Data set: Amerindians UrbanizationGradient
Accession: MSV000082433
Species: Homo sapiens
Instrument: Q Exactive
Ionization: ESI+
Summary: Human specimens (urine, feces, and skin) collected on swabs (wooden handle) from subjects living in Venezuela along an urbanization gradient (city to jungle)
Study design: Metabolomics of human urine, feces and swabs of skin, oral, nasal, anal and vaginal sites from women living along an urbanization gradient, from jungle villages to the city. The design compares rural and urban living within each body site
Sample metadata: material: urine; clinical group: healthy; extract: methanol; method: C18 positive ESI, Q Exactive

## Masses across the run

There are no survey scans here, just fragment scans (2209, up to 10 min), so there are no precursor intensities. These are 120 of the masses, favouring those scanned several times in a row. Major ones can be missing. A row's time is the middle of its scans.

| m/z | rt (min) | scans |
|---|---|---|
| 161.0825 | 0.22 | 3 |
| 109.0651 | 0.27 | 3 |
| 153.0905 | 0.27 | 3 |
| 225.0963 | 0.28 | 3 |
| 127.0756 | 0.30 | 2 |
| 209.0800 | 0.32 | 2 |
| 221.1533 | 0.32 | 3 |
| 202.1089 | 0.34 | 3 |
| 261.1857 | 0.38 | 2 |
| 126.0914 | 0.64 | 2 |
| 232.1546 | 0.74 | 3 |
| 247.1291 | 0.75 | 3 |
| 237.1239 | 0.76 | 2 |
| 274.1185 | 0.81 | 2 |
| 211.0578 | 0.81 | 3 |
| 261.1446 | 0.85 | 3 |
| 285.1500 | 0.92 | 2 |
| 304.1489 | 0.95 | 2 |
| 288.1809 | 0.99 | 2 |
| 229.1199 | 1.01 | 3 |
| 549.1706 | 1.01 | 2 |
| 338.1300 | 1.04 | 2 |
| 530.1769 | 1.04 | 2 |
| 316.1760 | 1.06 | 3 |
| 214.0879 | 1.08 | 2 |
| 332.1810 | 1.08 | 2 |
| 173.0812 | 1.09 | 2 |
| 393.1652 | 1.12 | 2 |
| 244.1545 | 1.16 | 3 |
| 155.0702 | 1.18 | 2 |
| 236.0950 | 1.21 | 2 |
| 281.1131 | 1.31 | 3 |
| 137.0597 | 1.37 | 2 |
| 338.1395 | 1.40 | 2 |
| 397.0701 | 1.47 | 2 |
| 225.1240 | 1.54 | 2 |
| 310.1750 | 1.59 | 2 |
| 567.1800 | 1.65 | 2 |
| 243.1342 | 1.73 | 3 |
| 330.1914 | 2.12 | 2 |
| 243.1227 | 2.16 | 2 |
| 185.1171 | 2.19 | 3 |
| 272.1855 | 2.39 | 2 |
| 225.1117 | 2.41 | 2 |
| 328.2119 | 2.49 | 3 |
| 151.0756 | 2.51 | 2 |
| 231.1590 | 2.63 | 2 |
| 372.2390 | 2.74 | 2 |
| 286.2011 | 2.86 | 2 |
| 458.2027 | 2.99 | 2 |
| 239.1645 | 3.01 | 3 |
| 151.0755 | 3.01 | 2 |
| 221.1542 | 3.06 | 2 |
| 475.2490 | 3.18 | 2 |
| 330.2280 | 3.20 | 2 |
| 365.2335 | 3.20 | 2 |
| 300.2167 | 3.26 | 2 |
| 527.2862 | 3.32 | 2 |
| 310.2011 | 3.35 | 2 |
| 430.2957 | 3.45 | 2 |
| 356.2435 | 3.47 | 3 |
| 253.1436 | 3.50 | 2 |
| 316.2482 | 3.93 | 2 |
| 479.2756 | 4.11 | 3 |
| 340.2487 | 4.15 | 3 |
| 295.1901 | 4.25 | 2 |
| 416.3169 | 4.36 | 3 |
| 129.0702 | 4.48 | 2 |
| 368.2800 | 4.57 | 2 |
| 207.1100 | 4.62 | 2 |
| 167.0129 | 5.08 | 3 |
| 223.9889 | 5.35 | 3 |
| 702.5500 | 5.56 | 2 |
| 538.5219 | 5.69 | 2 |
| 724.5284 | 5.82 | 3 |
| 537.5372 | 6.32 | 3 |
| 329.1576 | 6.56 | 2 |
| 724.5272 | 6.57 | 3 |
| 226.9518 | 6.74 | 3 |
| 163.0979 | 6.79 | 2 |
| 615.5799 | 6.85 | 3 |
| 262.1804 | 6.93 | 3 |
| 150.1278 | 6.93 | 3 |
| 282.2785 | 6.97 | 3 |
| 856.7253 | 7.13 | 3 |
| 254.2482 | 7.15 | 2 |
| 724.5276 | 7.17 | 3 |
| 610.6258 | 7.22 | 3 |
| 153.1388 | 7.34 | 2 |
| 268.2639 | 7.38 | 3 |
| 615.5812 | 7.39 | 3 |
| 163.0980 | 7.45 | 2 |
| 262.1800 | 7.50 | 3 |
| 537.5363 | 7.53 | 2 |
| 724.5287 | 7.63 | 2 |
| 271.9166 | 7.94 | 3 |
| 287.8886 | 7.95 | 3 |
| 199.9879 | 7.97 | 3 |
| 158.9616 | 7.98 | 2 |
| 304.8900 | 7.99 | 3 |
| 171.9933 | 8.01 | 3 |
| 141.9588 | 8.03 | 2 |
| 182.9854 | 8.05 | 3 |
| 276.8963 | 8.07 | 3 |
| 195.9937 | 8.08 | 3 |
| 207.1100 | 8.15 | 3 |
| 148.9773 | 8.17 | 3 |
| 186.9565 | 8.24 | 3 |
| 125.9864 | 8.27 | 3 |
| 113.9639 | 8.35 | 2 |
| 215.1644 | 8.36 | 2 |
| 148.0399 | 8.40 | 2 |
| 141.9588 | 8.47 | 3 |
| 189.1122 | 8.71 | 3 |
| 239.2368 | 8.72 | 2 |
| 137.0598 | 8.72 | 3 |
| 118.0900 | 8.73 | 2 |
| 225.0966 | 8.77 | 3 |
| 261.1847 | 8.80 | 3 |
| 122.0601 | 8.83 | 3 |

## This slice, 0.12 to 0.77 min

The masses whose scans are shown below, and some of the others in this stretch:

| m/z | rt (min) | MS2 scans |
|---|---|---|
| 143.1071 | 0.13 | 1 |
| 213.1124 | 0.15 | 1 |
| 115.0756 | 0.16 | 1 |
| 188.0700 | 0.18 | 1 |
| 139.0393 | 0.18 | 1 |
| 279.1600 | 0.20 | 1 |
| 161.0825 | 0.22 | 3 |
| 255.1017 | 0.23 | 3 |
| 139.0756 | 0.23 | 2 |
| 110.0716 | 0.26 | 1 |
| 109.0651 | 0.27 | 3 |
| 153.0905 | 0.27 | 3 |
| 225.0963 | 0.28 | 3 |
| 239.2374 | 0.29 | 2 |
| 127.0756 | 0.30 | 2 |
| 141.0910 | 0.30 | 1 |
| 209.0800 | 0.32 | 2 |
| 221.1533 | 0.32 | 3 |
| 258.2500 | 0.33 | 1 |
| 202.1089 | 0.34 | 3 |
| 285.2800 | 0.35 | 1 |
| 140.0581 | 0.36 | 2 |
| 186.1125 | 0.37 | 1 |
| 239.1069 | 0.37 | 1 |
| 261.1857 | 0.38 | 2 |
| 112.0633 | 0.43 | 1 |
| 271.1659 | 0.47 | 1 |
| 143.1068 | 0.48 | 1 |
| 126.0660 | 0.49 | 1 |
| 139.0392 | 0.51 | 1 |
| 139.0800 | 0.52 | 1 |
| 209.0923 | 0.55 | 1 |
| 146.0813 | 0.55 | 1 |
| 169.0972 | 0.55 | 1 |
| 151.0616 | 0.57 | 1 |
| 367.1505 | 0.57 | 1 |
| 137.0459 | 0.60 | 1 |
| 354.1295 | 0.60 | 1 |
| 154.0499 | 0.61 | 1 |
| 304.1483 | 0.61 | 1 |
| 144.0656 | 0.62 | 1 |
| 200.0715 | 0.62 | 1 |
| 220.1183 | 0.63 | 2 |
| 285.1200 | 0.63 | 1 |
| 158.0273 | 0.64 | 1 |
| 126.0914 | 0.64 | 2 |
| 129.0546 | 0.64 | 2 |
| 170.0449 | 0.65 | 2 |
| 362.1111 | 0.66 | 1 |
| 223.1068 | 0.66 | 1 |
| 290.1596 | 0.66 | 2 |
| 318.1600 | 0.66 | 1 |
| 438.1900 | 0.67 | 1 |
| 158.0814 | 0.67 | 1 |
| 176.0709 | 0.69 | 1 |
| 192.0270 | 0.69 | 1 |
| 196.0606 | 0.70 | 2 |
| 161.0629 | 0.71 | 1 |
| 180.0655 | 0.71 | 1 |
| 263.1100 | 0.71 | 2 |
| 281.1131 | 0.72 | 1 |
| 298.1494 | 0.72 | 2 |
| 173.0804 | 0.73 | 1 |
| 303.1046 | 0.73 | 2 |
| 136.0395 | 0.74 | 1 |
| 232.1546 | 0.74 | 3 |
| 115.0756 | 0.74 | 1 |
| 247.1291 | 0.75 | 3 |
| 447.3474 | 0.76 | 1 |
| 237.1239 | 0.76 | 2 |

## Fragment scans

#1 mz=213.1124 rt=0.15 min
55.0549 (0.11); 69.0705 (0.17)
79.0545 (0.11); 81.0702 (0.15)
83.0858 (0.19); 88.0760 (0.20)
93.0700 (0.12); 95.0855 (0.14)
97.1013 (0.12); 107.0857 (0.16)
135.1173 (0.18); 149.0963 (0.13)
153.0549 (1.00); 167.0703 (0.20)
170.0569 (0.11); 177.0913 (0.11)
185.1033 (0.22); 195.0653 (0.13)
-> The ion is C11H17O4+.
Peak assignments:
  m/z 177.0913 C11H13O2+ loss of 2 H2O
  m/z 170.0569 C8H10O4+•
  m/z 167.0703 C9H11O3+ loss of C2H6O
  m/z 153.0549 C8H9O3+ loss of C3H8O
  m/z 149.0963 C10H13O+ loss of CH2O2 + H2O
  m/z 135.1173 C10H15+ loss of CH2O4
  m/z 107.0857 C8H11+
  m/z 97.1013 C7H13+
  m/z 95.0855 C7H11+
  m/z 93.0700 C7H9+
  m/z 83.0858 C6H11+
  m/z 81.0702 C6H9+
  m/z 79.0545 C6H7+
  m/z 69.0705 C5H9+
  m/z 55.0549 C4H7+

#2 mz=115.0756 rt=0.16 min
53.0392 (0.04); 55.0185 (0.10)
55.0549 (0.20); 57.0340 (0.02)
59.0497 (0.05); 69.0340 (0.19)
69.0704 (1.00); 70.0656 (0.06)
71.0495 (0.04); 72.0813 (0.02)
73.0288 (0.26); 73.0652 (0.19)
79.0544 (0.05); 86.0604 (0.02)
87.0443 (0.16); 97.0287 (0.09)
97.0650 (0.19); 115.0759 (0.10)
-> Likely formula C6H10O2 ([M+H]+, ion C6H11O2+). Likely class: Lactones.
Peak assignments:
  m/z 115.0759 C6H11O2+ precursor
  m/z 97.0650 C6H9O+ loss of H2O
  m/z 87.0443 C4H7O2+ loss of C2H4
  m/z 79.0544 C6H7+ loss of 2 H2O
  m/z 73.0652 C4H9O+ loss of C2H2O
  m/z 73.0288 C3H5O2+ loss of C3H6
  m/z 71.0495 C4H7O+ loss of C2H4O
  m/z 69.0704 C5H9+ loss of CH2O2
  m/z 69.0340 C4H5O+ loss of C2H6O
  m/z 59.0497 C3H7O+ loss of C3H4O
  m/z 55.0549 C4H7+ loss of C2H4O2
  m/z 55.0185 C3H3O+ loss of C3H8O
  m/z 53.0392 C4H5+ loss of C2H6O2

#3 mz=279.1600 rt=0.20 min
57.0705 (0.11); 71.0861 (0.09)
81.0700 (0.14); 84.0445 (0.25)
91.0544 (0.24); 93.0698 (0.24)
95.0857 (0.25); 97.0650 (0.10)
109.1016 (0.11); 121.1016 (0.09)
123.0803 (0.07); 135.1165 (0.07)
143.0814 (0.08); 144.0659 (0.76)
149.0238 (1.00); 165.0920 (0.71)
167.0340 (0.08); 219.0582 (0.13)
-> Likely formula C16H22O4 ([M+H]+, ion C16H23O4+).
Peak assignments:
  m/z 167.0340 C8H7O4+
  m/z 165.0920 C10H13O2+
  m/z 149.0238 C8H5O3+
  m/z 135.1165 C10H15+
  m/z 123.0803 C8H11O+
  m/z 121.1016 C9H13+
  m/z 109.1016 C8H13+
  m/z 97.0650 C6H9O+
  m/z 95.0857 C7H11+
  m/z 93.0698 C7H9+
  m/z 91.0544 C7H7+
  m/z 81.0700 C6H9+
  m/z 71.0861 C5H11+
  m/z 57.0705 C4H9+
Ranked candidates for C16H22O4 [M+H]+:
  13% alpha-Cehc, Cc1c(C)c2c(c(C)c1O)CCC(C)(CCC(=O)O)O2
  13% alpha-tocopheronolactone, Cc1c(C)c(O)c(CCC2(C)CCC(=O)O2)c(C)c1O
  74% other

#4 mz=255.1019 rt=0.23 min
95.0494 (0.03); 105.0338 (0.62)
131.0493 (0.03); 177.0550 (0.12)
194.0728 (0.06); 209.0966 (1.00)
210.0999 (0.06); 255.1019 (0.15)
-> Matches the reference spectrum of Ketoprofen. Formula C16H14O3, ion [M+H]+, structure CC(C(=O)O)c1cccc(C(=O)c2ccccc2)c1. Class: Benzenoids > Benzene and substituted derivatives.
Peak assignments:
  m/z 255.1019 C16H15O3+ precursor
  m/z 209.0966 C15H13O+ loss of CH2O2
  m/z 177.0550 C10H9O3+ loss of C6H6
  m/z 131.0493 C9H7O+
  m/z 105.0338 C7H5O+ benzoyl

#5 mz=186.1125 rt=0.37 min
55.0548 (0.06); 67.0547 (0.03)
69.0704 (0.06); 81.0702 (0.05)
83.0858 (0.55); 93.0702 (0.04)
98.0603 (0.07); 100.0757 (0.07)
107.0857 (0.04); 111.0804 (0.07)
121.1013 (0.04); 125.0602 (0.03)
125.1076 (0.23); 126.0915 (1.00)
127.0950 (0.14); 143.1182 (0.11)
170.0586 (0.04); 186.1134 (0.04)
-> The ion is C9H16NO3+.
Peak assignments:
  m/z 186.1134 C9H16NO3+ precursor
  m/z 126.0915 C7H12NO+ loss of C2H4O2
  m/z 111.0804 C7H11O+ loss of C2H5NO2
  m/z 107.0857 C8H11+ loss of CH5NO3
  m/z 100.0757 C5H10NO+ loss of C4H6O2
  m/z 98.0603 C5H8NO+ loss of C4H8O2
  m/z 83.0858 C6H11+
  m/z 81.0702 C6H9+
  m/z 69.0704 C5H9+
  m/z 55.0548 C4H7+

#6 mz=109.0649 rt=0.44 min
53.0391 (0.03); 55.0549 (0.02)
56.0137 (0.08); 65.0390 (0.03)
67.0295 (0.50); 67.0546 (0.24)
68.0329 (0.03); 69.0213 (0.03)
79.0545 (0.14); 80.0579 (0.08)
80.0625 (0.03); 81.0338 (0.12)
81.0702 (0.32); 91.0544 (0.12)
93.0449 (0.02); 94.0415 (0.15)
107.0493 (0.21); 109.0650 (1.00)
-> Likely formula C7H8O ([M+H]+, ion C7H9O+).
Peak assignments:
  m/z 109.0650 C7H9O+ precursor
  m/z 94.0415 C6H6O+•
  m/z 91.0544 C7H7+ loss of H2O
  m/z 81.0702 C6H9+ loss of CO
  m/z 81.0338 C5H5O+ loss of C2H4
  m/z 79.0545 C6H7+ loss of CH2O
  m/z 67.0546 C5H7+ loss of C2H2O
  m/z 65.0390 C5H5+ loss of C2H4O
  m/z 53.0391 C4H5+ loss of C3H4O

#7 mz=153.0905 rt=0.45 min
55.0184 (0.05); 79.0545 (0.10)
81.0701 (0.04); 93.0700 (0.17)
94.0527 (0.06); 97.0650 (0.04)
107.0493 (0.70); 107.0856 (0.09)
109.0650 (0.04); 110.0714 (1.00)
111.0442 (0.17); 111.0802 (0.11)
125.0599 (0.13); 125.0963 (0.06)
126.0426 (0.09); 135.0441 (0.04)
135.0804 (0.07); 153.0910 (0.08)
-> The ion is C9H13O2+.
Peak assignments:
  m/z 153.0910 C9H13O2+ precursor
  m/z 135.0804 C9H11O+ loss of H2O
  m/z 125.0963 C8H13O+ loss of CO
  m/z 125.0599 C7H9O2+ loss of C2H4
  m/z 111.0802 C7H11O+ loss of C2H2O
  m/z 111.0442 C6H7O2+ loss of C3H6
  m/z 109.0650 C7H9O+ loss of C2H4O
  m/z 107.0856 C8H11+ loss of CH2O2
  m/z 107.0493 C7H7O+ loss of C2H6O
  m/z 97.0650 C6H9O+ loss of C3H4O
  m/z 93.0700 C7H9+ loss of C2H4O2
  m/z 81.0701 C6H9+ loss of C3H4O2
  m/z 79.0545 C6H7+ loss of C3H6O2
  m/z 55.0184 C3H3O+ loss of C6H10O

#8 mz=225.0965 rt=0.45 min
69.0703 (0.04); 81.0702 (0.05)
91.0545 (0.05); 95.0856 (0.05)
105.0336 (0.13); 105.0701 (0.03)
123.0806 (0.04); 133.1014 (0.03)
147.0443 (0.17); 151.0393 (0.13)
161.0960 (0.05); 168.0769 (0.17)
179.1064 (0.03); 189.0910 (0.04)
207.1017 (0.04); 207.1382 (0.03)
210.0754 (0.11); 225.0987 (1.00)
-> Fragments with one fitting formula: 168.0769 C7H10N3O2+, 133.1014 C10H13+, 123.0806 C8H11O+, 105.0701 C8H9+, 95.0856 C7H11+, 91.0545 C7H7+, 81.0702 C6H9+, 69.0703 C5H9+. Commonly read as 91.0545 (benzyl or tropylium), though other structures fit. No formula scored well. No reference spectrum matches.

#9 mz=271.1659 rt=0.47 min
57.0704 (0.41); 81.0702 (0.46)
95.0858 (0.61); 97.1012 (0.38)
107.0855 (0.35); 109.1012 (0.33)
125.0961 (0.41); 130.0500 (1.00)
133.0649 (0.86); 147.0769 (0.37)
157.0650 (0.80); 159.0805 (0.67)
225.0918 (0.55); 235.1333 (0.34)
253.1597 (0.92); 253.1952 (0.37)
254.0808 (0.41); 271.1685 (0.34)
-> Fragments with one fitting formula: 147.0769 C5H11N2O3+, 130.0500 C5H8NO3+, 109.1012 C8H13+, 107.0855 C8H11+, 97.1012 C7H13+, 95.0858 C7H11+, 81.0702 C6H9+, 57.0704 C4H9+. No formula scored well. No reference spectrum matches.

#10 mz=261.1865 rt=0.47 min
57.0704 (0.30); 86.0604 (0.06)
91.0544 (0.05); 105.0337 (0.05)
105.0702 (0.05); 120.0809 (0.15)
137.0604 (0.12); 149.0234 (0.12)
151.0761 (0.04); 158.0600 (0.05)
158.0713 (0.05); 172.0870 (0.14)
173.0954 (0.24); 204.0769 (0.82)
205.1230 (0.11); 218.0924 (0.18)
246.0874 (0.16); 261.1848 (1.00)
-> Precursor loses C4H8 to 205.1230. Fragments with one fitting formula: 151.0761 C9H11O2+, 137.0604 C8H9O2+, 105.0702 C8H9+, 91.0544 C7H7+, 57.0704 C4H9+. No formula scored well. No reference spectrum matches.

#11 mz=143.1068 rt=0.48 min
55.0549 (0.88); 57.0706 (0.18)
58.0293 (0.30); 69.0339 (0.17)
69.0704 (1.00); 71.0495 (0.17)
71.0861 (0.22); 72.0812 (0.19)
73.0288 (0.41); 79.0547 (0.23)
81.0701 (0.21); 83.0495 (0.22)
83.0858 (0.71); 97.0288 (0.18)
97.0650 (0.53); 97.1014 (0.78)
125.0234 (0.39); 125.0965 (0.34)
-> Likely formula C8H14O2 ([M+H]+, ion C8H15O2+).
Peak assignments:
  m/z 125.0965 C8H13O+ loss of H2O
  m/z 97.1014 C7H13+ loss of CH2O2
  m/z 97.0650 C6H9O+ loss of C2H6O
  m/z 83.0858 C6H11+ loss of C2H4O2
  m/z 83.0495 C5H7O+ loss of C3H8O
  m/z 81.0701 C6H9+ loss of C2H6O2
  m/z 79.0547 C6H7+
  m/z 73.0288 C3H5O2+ loss of C5H10
  m/z 71.0861 C5H11+ loss of C3H4O2
  m/z 71.0495 C4H7O+ loss of C4H8O
  m/z 69.0704 C5H9+ loss of C3H6O2
  m/z 69.0339 C4H5O+ loss of C4H10O
  m/z 57.0706 C4H9+ loss of C4H6O2
  m/z 55.0549 C4H7+ loss of C4H8O2
Ranked candidates for C8H14O2 [M+H]+:
  10% CCCC1CCCC(=O)O1
  90% other

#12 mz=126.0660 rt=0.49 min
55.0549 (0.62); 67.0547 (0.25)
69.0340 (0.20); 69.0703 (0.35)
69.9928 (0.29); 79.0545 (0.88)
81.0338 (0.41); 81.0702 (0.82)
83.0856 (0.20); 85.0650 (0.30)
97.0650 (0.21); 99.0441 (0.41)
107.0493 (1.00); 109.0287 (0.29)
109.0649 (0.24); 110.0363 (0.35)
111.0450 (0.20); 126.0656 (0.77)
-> The ion is C5H8N3O+. A better scan would help confirm this.

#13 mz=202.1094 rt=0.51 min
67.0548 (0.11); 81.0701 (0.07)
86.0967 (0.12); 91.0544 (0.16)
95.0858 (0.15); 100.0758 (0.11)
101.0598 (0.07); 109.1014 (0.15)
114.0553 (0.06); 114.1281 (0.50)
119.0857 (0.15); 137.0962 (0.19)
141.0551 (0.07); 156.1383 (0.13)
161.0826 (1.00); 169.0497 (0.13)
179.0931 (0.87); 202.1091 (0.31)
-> The ion is C10H12N5+. A better scan would help confirm this.

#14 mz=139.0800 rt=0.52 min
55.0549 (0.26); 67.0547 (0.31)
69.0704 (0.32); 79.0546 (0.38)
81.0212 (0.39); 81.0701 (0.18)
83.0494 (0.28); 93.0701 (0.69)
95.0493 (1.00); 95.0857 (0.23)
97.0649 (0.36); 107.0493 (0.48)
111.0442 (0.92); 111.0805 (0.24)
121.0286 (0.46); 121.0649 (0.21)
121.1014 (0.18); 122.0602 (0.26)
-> No formula scored well. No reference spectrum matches.

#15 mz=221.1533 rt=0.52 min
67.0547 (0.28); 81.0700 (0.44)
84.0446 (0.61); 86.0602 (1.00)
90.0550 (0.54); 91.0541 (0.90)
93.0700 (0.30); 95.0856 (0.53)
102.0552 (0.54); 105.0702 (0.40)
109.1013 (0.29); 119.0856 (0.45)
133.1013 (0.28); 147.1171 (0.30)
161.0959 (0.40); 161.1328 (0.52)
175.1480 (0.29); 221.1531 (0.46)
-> The ion is C14H21O2+.
Peak assignments:
  m/z 221.1531 C14H21O2+ precursor
  m/z 175.1480 C13H19+ loss of CH2O2
  m/z 161.1328 C12H17+ loss of C2H4O2
  m/z 161.0959 C11H13O+ loss of C3H8O
  m/z 147.1171 C11H15+ loss of C3H6O2
  m/z 133.1013 C10H13+ loss of C4H8O2
  m/z 119.0856 C9H11+
  m/z 109.1013 C8H13+
  m/z 105.0702 C8H9+
  m/z 95.0856 C7H11+
  m/z 93.0700 C7H9+
  m/z 91.0541 C7H7+
  m/z 81.0700 C6H9+
  m/z 67.0547 C5H7+

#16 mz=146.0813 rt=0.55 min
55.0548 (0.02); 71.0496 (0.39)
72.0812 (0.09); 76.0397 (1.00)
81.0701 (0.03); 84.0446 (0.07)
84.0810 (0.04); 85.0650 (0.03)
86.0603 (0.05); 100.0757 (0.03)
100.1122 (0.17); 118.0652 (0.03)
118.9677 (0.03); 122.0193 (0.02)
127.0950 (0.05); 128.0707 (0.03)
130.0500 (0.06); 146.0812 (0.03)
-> [M+H]+ of C6H11NO3; best candidate, uncertain: N-Isobutyrylglycine, CC(C)C(=O)NCC(=O)O. Likely class: Carboxylic acids and derivatives.
Peak assignments:
  m/z 146.0812 C6H12NO3+ precursor
  m/z 130.0500 C5H8NO3+ loss of CH4
  m/z 86.0603 C4H8NO+ loss of C2H4O2
  m/z 84.0810 C5H10N+ loss of CH2O3
  m/z 84.0446 C4H6NO+ loss of C2H6O2
  m/z 76.0397 C2H6NO2+ loss of C4H6O
  m/z 72.0812 C4H10N+ loss of C2H2O3
  m/z 71.0496 C4H7O+ loss of C2H5NO2
Ranked candidates for C6H11NO3 [M+H]+:
  65% N-Isobutyrylglycine, CC(C)C(=O)NCC(=O)O
  11% N-butyrylglycine, CCCC(=O)NCC(=O)O
  24% other

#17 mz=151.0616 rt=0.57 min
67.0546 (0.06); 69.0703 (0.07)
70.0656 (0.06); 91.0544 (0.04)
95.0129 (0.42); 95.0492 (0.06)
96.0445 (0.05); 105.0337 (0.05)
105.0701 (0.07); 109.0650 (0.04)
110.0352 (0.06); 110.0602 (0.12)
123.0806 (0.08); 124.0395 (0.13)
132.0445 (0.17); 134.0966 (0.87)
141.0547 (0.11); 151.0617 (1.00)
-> Tentative composition C6H7N4O+.

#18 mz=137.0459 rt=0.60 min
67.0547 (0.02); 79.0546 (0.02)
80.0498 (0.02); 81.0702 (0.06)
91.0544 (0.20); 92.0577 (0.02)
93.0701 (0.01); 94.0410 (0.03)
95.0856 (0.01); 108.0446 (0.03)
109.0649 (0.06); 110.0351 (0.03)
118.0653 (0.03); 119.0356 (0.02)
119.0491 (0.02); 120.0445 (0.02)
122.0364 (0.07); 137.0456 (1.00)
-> Likely formula C5H4N4O ([M+H]+, ion C5H5N4O+).

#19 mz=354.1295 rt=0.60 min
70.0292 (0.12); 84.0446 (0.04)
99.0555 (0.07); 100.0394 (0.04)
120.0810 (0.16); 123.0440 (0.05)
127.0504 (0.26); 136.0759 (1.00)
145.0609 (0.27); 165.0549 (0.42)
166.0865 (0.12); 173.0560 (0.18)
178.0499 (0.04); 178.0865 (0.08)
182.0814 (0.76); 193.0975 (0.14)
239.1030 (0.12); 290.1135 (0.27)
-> [M+H]+ of C15H19N3O7; a weak lead is Asp-Gly-Tyr, NC(CC(=O)O)C(=O)NCC(=O)NC(Cc1ccc(O)cc1)C(=O)O or something close to it.
Peak assignments:
  m/z 290.1135 C14H16N3O4+ loss of CH2O2 + H2O
  m/z 239.1030 C11H15N2O4+
  m/z 193.0975 C10H13N2O2+
  m/z 182.0814 C9H12NO3+
  m/z 178.0865 C10H12NO2+
  m/z 173.0560 C6H9N2O4+
  m/z 166.0865 C9H12NO2+
  m/z 165.0549 C9H9O3+
  m/z 145.0609 C5H9N2O3+
  m/z 136.0759 C8H10NO+
  m/z 127.0504 C5H7N2O2+
  m/z 123.0440 C7H7O2+
  m/z 120.0810 C8H10N+
  m/z 100.0394 C4H6NO2+
  m/z 99.0555 C4H7N2O+
  m/z 84.0446 C4H6NO+
  m/z 70.0292 C3H4NO+

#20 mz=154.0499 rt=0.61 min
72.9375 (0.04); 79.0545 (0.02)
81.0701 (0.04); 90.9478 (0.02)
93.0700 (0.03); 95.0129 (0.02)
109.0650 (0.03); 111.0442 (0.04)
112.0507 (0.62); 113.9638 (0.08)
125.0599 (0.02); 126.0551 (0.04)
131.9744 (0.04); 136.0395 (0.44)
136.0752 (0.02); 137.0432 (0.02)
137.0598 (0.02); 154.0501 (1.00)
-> Likely formula C7H7NO3 ([M+H]+, ion C7H8NO3+).

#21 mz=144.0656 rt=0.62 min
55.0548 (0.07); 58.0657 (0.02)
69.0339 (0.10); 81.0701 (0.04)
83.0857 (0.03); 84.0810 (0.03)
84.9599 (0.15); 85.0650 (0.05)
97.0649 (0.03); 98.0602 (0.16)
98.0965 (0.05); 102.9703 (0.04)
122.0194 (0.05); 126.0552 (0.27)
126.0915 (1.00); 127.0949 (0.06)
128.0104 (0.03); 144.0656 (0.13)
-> Likely formula C6H9NO3 ([M+H]+, ion C6H10NO3+). Some main peaks are unassigned, so the spectrum may be mixed.

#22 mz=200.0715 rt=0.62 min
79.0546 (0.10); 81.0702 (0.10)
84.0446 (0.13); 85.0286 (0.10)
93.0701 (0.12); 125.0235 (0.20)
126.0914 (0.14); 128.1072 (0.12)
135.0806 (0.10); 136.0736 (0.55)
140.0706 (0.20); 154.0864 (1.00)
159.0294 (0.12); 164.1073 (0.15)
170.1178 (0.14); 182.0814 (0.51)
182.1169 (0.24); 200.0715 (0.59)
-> The ion is C7H15NNaO2S+. Another ion of the same compound would help confirm this.

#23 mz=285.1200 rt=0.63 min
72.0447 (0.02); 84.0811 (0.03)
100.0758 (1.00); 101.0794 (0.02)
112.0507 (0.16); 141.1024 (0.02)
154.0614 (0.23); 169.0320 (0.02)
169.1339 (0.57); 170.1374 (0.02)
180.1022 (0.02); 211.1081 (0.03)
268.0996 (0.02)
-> Tentative composition C11H17N4O5+. Another ion of the same compound would help confirm this.
Peak assignments:
  m/z 169.1339 C9H17N2O+
  m/z 154.0614 C6H8N3O2+
  m/z 112.0507 C4H6N3O+
  m/z 100.0758 C5H10NO+

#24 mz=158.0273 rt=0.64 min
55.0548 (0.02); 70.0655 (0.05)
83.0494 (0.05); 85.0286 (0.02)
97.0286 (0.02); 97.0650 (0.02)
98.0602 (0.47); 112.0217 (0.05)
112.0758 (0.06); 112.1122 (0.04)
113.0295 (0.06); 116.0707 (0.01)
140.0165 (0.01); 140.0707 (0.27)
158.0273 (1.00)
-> Tentative composition C6H8NO2S+.
Peak assignments:
  m/z 158.0273 C6H8NO2S+ precursor
  m/z 112.0217 C5H6NS+ loss of CH2O2
  m/z 98.0602 C5H8NO+ loss of COS
  m/z 97.0286 C5H5O2+ loss of CH3NS
  m/z 85.0286 C4H5O2+ loss of C2H3NS
  m/z 83.0494 C5H7O+ loss of CHNOS
  m/z 70.0655 C4H8N+ loss of C2O2S
  m/z 55.0548 C4H7+
Ranked candidates for C6H7NO2S [M+H]+:
  21% Cc1ncsc1CC(=O)O
  79% other

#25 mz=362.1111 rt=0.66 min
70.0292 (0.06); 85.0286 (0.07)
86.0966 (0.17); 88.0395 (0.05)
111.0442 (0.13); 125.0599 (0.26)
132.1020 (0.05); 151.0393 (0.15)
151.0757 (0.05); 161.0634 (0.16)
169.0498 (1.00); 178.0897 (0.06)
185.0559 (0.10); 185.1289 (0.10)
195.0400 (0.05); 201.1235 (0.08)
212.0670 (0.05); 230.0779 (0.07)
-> Fragments with one fitting formula: 125.0599 C7H9O2+, 111.0442 C6H7O2+, 88.0395 C3H6NO2+, 86.0966 C5H12N+, 85.0286 C4H5O2+, 70.0292 C3H4NO+. Commonly read as 86.0966 (leucine or isoleucine immonium), though other structures fit. No formula scored well. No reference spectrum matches.

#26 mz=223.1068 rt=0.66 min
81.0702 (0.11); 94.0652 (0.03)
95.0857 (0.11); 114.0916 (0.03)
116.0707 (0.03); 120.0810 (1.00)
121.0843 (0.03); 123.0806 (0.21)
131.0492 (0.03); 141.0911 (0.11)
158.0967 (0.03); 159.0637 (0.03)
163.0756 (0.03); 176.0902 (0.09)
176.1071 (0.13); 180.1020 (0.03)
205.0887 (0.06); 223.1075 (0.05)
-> Likely formula C11H14N2O3 ([M+H]+, ion C11H15N2O3+).
Peak assignments:
  m/z 223.1075 C11H15N2O3+ precursor
  m/z 141.0911 C8H13O2+ loss of C3H2N2O
  m/z 123.0806 C8H11O+
  m/z 120.0810 C8H10N+
  m/z 95.0857 C7H11+
  m/z 81.0702 C6H9+

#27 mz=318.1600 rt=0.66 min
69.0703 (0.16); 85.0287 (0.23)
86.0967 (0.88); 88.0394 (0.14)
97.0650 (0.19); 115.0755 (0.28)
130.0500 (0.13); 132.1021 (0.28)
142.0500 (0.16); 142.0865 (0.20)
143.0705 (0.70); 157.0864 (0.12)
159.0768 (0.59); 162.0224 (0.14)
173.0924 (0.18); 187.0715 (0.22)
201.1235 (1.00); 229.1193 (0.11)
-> Fragments with one fitting formula: 173.0924 C7H13N2O3+, 159.0768 C6H11N2O3+, 157.0864 C8H13O3+, 143.0705 C7H11O3+, 142.0865 C7H12NO2+, 142.0500 C6H8NO3+, 132.1021 C6H14NO2+, 130.0500 C5H8NO3+, 115.0755 C6H11O2+, 97.0650 C6H9O+, 88.0394 C3H6NO2+, 86.0967 C5H12N+, 85.0287 C4H5O2+, 69.0703 C5H9+. Commonly read as 86.0967 (leucine or isoleucine immonium), though other structures fit. Ranked ion formulas (unconfirmed): C12H24N5O3S+, score 0.08. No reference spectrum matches.

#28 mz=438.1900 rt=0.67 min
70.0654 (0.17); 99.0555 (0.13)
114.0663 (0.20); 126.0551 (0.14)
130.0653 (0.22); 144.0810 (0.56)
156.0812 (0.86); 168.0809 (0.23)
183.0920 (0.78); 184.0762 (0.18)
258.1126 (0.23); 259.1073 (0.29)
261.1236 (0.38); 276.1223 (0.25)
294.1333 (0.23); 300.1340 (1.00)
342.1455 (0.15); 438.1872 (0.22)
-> Likely formula C20H27N3O8 ([M+H]+, ion C20H28N3O8+). A better scan would help confirm this.
Peak assignments:
  m/z 438.1872 C20H28N3O8+ precursor
  m/z 342.1455 C18H20N3O4+
  m/z 300.1340 C16H18N3O3+
  m/z 294.1333 C15H20NO5+
  m/z 276.1223 C15H18NO4+
  m/z 261.1236 C14H17N2O3+
  m/z 259.1073 C14H15N2O3+
  m/z 258.1126 C15H16NO3+
  m/z 184.0762 C12H10NO+
  m/z 183.0920 C12H11N2+
  m/z 168.0809 C12H10N+
  m/z 156.0812 C11H10N+
  m/z 144.0810 C10H10N+
  m/z 130.0653 C9H8N+
  m/z 126.0551 C6H8NO2+
  m/z 114.0663 C4H8N3O+
  m/z 99.0555 C4H7N2O+
  m/z 70.0654 C4H8N+

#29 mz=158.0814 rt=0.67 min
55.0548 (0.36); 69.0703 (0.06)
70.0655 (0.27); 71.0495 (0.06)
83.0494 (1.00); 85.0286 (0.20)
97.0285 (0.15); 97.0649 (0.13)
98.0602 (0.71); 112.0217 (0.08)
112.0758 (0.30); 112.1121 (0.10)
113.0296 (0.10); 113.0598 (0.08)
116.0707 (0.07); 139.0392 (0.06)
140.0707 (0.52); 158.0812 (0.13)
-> Likely formula C7H11NO3 ([M+H]+, ion C7H12NO3+). A better scan would help confirm this.
Peak assignments:
  m/z 158.0812 C7H12NO3+ precursor
  m/z 140.0707 C7H10NO2+ loss of H2O
  m/z 116.0707 C5H10NO2+ loss of C2H2O
  m/z 113.0598 C6H9O2+ loss of CH3NO
  m/z 112.0758 C6H10NO+ loss of CH2O2
  m/z 98.0602 C5H8NO+ loss of C2H4O2
  m/z 97.0649 C6H9O+ loss of CH3NO2
  m/z 97.0285 C5H5O2+ loss of C2H7NO
  m/z 85.0286 C4H5O2+ loss of C3H7NO
  m/z 83.0494 C5H7O+ loss of C2H5NO2
  m/z 71.0495 C4H7O+ loss of C3H5NO2
  m/z 70.0655 C4H8N+ loss of C3H4O3
  m/z 69.0703 C5H9+ loss of C2H3NO3
  m/z 55.0548 C4H7+

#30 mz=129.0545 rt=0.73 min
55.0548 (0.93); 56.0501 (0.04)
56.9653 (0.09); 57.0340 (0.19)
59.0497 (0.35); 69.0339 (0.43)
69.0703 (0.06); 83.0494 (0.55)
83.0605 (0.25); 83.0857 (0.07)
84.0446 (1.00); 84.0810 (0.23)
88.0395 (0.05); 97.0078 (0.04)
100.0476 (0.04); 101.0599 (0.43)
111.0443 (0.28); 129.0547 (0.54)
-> Precursor loses CO to 101.0599, CH2O2 to 83.0494, C2H4O2 to 69.0339, C2H2O3 to 55.0548. Fragments with one fitting formula: 111.0443 C6H7O2+, 101.0599 C5H9O2+, 88.0395 C3H6NO2+, 84.0446 C4H6NO+, 83.0605 C4H7N2+, 83.0494 C5H7O+, 69.0703 C5H9+, 69.0339 C4H5O+, 59.0497 C3H7O+, 57.0340 C3H5O+, 55.0548 C4H7+. Commonly read as 84.0446 (glutamate or glutamine fragment), though other structures fit. No formula scored well. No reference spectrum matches.

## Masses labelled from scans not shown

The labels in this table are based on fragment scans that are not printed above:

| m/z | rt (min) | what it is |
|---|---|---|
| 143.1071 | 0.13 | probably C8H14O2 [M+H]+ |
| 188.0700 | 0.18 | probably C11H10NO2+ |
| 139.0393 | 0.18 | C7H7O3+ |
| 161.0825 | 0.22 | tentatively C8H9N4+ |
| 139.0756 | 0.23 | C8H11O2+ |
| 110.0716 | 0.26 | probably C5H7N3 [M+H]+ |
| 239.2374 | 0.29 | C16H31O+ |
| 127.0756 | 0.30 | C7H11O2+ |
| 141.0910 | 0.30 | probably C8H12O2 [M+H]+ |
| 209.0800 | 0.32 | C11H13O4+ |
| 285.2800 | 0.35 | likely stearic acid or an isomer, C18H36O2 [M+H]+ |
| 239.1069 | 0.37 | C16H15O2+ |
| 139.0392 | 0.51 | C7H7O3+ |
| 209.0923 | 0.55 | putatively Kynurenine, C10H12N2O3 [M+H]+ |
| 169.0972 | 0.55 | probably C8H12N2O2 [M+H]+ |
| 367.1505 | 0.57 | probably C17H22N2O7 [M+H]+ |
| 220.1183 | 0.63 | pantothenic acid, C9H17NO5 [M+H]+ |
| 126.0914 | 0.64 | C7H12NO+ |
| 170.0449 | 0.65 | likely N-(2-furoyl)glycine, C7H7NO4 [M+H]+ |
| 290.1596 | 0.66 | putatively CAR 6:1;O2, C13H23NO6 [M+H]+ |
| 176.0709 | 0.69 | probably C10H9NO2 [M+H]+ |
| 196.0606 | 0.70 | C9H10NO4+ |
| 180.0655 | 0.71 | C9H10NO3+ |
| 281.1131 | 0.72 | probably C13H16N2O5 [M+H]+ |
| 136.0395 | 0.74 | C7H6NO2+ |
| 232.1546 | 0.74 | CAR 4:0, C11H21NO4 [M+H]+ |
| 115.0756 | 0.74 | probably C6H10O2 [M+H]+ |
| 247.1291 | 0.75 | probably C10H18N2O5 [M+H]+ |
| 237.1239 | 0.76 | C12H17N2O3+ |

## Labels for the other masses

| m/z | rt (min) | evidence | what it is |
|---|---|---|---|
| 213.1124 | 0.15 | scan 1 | C11H17O4+ |
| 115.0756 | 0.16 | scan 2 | probably C6H10O2 [M+H]+ |
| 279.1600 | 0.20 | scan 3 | probably C16H22O4 [M+H]+ |
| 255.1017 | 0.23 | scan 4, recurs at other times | putatively Ketoprofen, C16H14O3 [M+H]+ (perhaps background, or a peak's tail) |
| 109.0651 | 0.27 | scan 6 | probably C7H8O [M+H]+ |
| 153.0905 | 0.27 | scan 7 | C9H13O2+ |
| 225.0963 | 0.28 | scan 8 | unknown |
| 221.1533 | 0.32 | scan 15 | C14H21O2+ |
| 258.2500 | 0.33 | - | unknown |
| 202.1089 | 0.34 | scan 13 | probably C10H12N5+ |
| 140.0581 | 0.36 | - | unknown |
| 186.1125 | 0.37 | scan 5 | C9H16NO3+ |
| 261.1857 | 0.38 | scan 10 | unknown |
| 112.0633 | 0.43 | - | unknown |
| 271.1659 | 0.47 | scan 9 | unknown |
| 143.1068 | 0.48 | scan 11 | probably C8H14O2 [M+H]+ |
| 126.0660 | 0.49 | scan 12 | probably C5H8N3O+ |
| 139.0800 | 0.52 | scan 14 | unknown |
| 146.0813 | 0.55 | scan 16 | tentatively N-Isobutyrylglycine, C6H11NO3 [M+H]+ |
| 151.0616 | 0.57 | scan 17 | tentatively C6H7N4O+ |
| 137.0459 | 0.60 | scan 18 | probably C5H4N4O [M+H]+ |
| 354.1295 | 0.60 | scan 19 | tentatively Asp-Gly-Tyr or an isomer, C15H19N3O7 [M+H]+ |
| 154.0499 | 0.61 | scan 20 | probably C7H7NO3 [M+H]+ |
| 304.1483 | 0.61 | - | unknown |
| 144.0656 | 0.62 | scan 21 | probably C6H9NO3 [M+H]+ (the spectrum may be mixed) |
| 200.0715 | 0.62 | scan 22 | probably C7H15NNaO2S+ |
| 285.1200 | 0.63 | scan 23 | tentatively C11H17N4O5+ |
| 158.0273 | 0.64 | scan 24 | tentatively C6H8NO2S+ |
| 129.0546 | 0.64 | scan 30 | unknown |
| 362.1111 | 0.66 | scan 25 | unknown |
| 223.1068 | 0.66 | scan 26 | probably C11H14N2O3 [M+H]+ |
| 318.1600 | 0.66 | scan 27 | unknown |
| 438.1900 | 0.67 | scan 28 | probably C20H27N3O8 [M+H]+ |
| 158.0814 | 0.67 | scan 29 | probably C7H11NO3 [M+H]+ |
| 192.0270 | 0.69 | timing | probably [M+Na]+ of the molecule that gives 170.0449 (likely N-(2-furoyl)glycine) |
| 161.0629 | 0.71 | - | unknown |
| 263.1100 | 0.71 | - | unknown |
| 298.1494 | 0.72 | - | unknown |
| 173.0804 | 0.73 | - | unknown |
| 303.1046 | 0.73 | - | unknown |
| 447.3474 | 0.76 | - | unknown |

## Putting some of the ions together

- At 0.65 min, 2 masses probably come from one molecule, likely N-(2-furoyl)glycine (C7H7NO4): 170.0449 [M+H]+ and 192.0270 [M+Na]+.